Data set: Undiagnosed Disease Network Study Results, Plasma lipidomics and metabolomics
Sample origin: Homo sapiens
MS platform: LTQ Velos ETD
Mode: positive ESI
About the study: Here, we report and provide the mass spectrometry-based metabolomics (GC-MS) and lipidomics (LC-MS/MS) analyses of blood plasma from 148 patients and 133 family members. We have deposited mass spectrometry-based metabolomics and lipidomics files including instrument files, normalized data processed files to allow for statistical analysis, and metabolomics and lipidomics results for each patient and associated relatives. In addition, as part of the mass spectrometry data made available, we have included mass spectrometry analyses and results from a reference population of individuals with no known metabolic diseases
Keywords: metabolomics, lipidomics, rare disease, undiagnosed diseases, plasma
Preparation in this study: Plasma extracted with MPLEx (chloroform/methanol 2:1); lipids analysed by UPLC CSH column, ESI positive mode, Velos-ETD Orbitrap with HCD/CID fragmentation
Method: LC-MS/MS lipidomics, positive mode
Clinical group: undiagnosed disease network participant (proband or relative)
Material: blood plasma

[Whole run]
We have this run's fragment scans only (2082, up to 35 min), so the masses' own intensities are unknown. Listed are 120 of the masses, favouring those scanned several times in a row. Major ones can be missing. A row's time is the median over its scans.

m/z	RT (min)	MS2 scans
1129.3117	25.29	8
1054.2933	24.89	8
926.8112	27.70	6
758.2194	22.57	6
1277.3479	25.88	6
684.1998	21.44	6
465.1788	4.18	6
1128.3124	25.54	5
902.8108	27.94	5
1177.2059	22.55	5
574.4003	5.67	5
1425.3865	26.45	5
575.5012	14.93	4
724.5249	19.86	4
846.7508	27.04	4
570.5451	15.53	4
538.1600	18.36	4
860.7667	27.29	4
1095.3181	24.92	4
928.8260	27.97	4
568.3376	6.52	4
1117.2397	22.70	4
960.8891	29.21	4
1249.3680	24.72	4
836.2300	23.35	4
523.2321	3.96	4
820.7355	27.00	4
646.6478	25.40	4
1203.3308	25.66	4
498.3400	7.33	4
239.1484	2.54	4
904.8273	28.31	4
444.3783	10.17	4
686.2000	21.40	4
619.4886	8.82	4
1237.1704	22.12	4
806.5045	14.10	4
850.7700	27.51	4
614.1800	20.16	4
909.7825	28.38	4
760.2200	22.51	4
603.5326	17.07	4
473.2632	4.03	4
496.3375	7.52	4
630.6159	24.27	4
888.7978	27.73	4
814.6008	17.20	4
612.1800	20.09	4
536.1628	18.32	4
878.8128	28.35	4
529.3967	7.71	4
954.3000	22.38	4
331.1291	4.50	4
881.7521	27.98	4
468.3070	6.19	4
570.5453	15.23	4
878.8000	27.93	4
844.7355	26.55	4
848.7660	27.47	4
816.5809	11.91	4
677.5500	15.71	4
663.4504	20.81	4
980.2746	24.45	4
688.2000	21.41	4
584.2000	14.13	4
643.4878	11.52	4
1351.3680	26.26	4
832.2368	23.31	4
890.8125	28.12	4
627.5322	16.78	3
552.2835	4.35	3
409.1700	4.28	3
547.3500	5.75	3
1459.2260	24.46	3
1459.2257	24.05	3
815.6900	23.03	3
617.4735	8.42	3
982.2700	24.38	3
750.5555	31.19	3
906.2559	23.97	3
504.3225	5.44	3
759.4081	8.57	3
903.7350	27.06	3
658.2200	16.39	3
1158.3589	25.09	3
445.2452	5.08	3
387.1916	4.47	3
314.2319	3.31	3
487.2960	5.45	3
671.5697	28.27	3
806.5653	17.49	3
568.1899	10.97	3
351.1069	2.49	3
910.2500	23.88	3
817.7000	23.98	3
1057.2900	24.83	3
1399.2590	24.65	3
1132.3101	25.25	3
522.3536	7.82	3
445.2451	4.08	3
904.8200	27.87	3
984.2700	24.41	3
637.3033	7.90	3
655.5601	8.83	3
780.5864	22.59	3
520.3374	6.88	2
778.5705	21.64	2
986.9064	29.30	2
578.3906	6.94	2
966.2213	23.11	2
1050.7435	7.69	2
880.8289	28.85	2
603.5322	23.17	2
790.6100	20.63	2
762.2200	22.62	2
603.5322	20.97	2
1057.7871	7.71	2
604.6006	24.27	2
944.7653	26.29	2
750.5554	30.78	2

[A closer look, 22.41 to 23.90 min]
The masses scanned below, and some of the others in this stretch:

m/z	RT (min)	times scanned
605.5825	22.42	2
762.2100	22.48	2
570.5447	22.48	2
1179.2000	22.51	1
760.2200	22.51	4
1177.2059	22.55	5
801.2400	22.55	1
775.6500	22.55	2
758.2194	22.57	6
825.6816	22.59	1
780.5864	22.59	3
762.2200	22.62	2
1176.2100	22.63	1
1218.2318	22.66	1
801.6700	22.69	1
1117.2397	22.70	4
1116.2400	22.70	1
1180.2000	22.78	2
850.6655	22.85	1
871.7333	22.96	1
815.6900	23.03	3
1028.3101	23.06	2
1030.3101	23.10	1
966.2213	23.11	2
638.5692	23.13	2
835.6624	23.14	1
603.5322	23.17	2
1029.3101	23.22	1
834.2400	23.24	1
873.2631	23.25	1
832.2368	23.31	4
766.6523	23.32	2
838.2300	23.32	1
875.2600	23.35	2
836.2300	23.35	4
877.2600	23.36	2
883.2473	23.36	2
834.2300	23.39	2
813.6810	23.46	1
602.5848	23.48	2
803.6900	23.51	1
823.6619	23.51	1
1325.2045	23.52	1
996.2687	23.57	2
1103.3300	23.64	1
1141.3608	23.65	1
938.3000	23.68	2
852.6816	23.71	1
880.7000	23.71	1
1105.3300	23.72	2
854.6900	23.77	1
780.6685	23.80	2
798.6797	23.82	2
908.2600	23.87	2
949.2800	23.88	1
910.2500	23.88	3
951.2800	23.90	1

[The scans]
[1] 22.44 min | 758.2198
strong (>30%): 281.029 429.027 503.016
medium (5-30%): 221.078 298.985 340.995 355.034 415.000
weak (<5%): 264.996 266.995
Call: Reads as siloxane background ion. This scan alone may not settle the call. Confidence 0.93.

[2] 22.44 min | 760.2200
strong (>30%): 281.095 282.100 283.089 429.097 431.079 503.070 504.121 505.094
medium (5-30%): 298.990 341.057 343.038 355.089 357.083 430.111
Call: Reads as siloxane background ion. This scan alone may not settle the call. Confidence 0.93.

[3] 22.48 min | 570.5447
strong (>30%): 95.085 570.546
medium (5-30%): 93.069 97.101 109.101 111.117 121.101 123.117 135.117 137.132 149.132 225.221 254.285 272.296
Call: By mass alone: 149.132 C11H17+, 137.132 C10H17+, 135.117 C10H15+, 123.117 C9H15+, 121.101 C9H13+, 111.117 C8H15+, 109.101 C8H13+, 97.101 C7H13+, 95.085 C7H11+, 93.069 C7H9+. Formula candidates: C35H72NO4+, score 0.35.

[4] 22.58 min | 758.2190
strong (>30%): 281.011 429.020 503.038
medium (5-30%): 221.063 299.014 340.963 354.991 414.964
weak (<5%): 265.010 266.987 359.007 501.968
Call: Reads as siloxane background ion. This scan alone may not settle the call. Confidence 0.93.

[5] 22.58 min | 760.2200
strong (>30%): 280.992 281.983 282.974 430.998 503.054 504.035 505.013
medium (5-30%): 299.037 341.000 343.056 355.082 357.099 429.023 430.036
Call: Reads as siloxane background ion. This scan alone may not settle the call. Confidence 0.93.

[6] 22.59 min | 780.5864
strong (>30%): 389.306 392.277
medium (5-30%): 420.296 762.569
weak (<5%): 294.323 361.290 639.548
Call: Ion formula C45H83NO7P+; adduct and structure open. Confidence 0.96. Likely class: Glycerophospholipids. This scan alone may not settle the call.
Peak assignments:
- 392.277: C23H38NO4+
- 639.548: C39H76O4P+

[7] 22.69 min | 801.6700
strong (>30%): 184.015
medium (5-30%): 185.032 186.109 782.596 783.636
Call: Tentatively the lipid SM 41:2;O2 (C46H91N2O6P, [M+H]+). The selected precursor is its M+2 isotope peak. Confidence 0.59.

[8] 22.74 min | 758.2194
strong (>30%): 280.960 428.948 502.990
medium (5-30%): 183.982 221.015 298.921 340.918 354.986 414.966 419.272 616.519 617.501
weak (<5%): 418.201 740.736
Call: Reads as siloxane background ion. This scan alone may not settle the call. Confidence 0.93.

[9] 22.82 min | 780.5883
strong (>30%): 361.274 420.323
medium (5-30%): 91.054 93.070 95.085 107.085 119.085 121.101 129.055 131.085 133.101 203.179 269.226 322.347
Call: Ion formula C45H83NO7P+; adduct and structure open. Confidence 1.00.
Peak assignments:
- 91.054: C7H7+
- 93.070: C7H9+
- 95.085: C7H11+
- 107.085: C8H11+
- 119.085: C9H11+
- 121.101: C9H13+
- 129.055: C6H9O3+
- 131.085: C10H11+
- 133.101: C10H13+
- 203.179: C15H23+
- 269.226: C20H29+
- 322.347: C22H44N+
- 361.274: C23H37O3+

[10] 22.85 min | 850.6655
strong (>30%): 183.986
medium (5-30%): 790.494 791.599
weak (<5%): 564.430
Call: Ion formula probably C50H93NO7P+. This scan alone may not settle the call. Much of the strong signal is not assigned to this ion.

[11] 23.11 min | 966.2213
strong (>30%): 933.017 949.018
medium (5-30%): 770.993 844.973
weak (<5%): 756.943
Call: Reads as siloxane background ion. This scan alone may not settle the call. Confidence 0.93.

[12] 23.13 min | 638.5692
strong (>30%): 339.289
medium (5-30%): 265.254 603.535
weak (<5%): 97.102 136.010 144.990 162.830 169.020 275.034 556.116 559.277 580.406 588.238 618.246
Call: Fragments are those of a diacylglycerol. Mass fits DG 18:1_18:1, C39H72O5, as [M+NH4]+. Chain lengths come from the fragments; sn-positions and double-bond positions are open.
Peak assignments:
- 97.102: C7H13+
- 339.289: C21H39O3+
- 603.535: C39H71O4+ (H2O + NH3 lost)

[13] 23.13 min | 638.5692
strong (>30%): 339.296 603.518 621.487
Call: Ion formula C39H76NO5+; adduct and structure open. This scan alone may not settle the call. Much of the strong signal is not assigned to this ion.

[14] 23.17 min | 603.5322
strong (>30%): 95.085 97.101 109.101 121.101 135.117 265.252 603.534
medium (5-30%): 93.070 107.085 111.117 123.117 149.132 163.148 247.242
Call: Ion formula C39H71O4+; adduct and structure open. Confidence 1.00. Likely class: Glycerolipids.
Peak assignments:
- 93.070: C7H9+
- 95.085: C7H11+
- 97.101: C7H13+
- 107.085: C8H11+
- 109.101: C8H13+
- 111.117: C8H15+
- 121.101: C9H13+
- 123.117: C9H15+
- 135.117: C10H15+
- 149.132: C11H17+
- 163.148: C12H19+
- 247.242: C18H31+
- 265.252: C18H33O+
- 603.534: C39H71O4+ (precursor)

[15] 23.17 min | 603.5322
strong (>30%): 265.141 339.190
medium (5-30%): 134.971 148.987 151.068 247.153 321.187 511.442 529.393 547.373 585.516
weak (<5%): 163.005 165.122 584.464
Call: Ion formula C39H71O4+; adduct and structure open. This scan alone may not settle the call.

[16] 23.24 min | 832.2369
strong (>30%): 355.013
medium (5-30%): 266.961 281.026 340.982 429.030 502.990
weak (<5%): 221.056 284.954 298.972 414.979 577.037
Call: Reads as siloxane background ion. This scan alone may not settle the call. Confidence 0.93.

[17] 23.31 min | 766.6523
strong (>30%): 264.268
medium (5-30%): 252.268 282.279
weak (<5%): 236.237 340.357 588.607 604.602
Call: Likely formula C46H89NO8 ([M+H-H2O]+, ion C46H88NO7+). Confidence 0.99. Likely class: Sphingolipids.
Peak assignments:
- 236.237: C16H30N+
- 252.268: C17H34N+
- 264.268: C18H34N+
- 282.279: C18H36NO+
- 588.607: C40H78NO+

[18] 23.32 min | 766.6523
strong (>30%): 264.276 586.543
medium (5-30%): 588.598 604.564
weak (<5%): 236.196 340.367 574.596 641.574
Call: Ion formula C46H88NO7+; adduct and structure open. This scan alone may not settle the call.

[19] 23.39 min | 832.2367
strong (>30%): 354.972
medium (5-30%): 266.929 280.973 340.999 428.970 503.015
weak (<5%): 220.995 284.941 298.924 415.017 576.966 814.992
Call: Reads as siloxane background ion. This scan alone may not settle the call. Confidence 0.93.

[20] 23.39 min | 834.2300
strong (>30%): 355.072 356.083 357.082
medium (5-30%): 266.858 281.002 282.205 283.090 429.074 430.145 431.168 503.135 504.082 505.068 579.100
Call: Reads as siloxane background ion. This scan alone may not settle the call. Confidence 0.92.

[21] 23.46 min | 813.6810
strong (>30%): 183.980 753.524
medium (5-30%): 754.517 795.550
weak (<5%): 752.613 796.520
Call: Likely formula C47H93N2O6P ([M+H]+, ion C47H94N2O6P+). This scan alone may not settle the call. Confidence 0.73.

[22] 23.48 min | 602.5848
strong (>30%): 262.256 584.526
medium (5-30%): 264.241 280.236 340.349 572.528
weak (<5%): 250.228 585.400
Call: Ion formula C40H76NO2+; adduct and structure open. This scan alone may not settle the call. Much of the strong signal is not assigned to this ion.

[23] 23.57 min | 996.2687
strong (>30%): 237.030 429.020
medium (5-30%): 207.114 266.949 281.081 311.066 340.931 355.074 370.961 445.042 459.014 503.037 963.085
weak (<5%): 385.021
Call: Reads as siloxane background ion. This scan alone may not settle the call. Confidence 0.93.

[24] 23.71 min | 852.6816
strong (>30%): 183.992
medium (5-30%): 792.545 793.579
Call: Ion formula probably C50H95NO7P+. This scan alone may not settle the call. Confidence 0.71.
Peak assignments:
- 183.992: C7H5O4P+•

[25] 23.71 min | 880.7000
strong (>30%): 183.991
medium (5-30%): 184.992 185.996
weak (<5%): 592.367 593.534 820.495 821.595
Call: Tentatively the lipid PC 44:3 (C52H98NO8P, [M+H-H2O]+). The selected precursor is its M+2 isotope peak. Confidence 0.59.

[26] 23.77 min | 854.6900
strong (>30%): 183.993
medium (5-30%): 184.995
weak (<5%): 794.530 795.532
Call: Ion formula probably C50H95NO7P+. The selected precursor is its M+2 isotope peak.

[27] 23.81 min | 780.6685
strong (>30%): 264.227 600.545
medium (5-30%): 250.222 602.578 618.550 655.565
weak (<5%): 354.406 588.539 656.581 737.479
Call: Likely formula C47H91NO8 ([M+H-H2O]+, ion C47H90NO7+). Confidence 0.92. Likely class: Sphingolipids. This scan alone may not settle the call.
Peak assignments:
- 600.545: C40H72O3+•
- 602.578: C44H74+•

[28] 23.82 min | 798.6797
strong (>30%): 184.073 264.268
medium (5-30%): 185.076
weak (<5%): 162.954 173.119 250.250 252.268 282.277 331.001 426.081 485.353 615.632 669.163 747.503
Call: hexosylceramide; HexCer 18:1;O2/23:0; C47H91NO8; [M+H]+.
Peak assignments:
- 252.268: C17H34N+
- 264.268: C18H34N+
- 282.277: C18H36NO+

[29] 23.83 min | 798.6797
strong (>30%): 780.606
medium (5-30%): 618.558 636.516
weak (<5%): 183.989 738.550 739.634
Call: Ion formula C47H92NO8+; adduct and structure open. This scan alone may not settle the call. Much of the strong signal is not assigned to this ion.

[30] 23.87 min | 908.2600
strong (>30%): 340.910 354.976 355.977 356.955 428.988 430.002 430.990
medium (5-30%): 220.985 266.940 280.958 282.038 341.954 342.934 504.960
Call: Reads as siloxane background ion. This scan alone may not settle the call. Confidence 0.93.

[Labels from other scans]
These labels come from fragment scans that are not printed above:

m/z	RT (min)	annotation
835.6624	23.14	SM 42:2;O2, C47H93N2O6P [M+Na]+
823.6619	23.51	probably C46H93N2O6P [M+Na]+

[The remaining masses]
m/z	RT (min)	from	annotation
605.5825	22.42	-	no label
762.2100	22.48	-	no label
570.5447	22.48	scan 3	no label
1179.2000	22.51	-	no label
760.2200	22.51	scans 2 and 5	probably a siloxane background ion
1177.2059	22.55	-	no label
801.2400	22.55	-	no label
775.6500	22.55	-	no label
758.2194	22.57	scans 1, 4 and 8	probably a siloxane background ion
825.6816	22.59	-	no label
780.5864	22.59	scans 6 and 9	probably C45H83NO7P+
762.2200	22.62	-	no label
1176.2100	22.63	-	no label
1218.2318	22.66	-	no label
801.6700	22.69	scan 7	perhaps an isotope peak of C46H92N2O6P+
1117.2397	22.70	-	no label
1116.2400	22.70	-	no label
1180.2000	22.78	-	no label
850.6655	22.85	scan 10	tentatively C50H93NO7P+ (the spectrum may be mixed)
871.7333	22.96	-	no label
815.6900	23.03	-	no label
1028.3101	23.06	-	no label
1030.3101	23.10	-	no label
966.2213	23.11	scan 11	probably a siloxane background ion
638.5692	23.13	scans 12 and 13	DG 18:1_18:1, C39H72O5 [M+NH4]+
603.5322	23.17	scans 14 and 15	C39H71O4+
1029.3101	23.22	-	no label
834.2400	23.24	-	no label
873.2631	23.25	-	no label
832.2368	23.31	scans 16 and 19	probably a siloxane background ion
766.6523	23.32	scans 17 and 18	probably C46H89NO8 [M+H-H2O]+
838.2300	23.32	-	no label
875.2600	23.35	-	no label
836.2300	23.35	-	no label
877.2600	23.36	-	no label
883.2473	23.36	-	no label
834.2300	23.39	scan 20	probably a siloxane background ion
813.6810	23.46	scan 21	probably C47H93N2O6P [M+H]+
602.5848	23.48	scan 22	probably C40H76NO2+ (the spectrum may be mixed)
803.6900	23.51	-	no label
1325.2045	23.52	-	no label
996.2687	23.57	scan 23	probably a siloxane background ion
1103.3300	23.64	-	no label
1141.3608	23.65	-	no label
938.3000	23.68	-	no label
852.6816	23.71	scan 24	tentatively C50H95NO7P+
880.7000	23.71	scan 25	perhaps an isotope peak of C52H97NO7P+
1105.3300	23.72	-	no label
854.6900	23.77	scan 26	perhaps an isotope peak of C50H95NO7P+
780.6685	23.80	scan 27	probably C47H91NO8 [M+H-H2O]+
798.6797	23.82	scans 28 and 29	HexCer 18:1;O2/23:0, C47H91NO8 [M+H]+
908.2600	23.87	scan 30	probably a siloxane background ion
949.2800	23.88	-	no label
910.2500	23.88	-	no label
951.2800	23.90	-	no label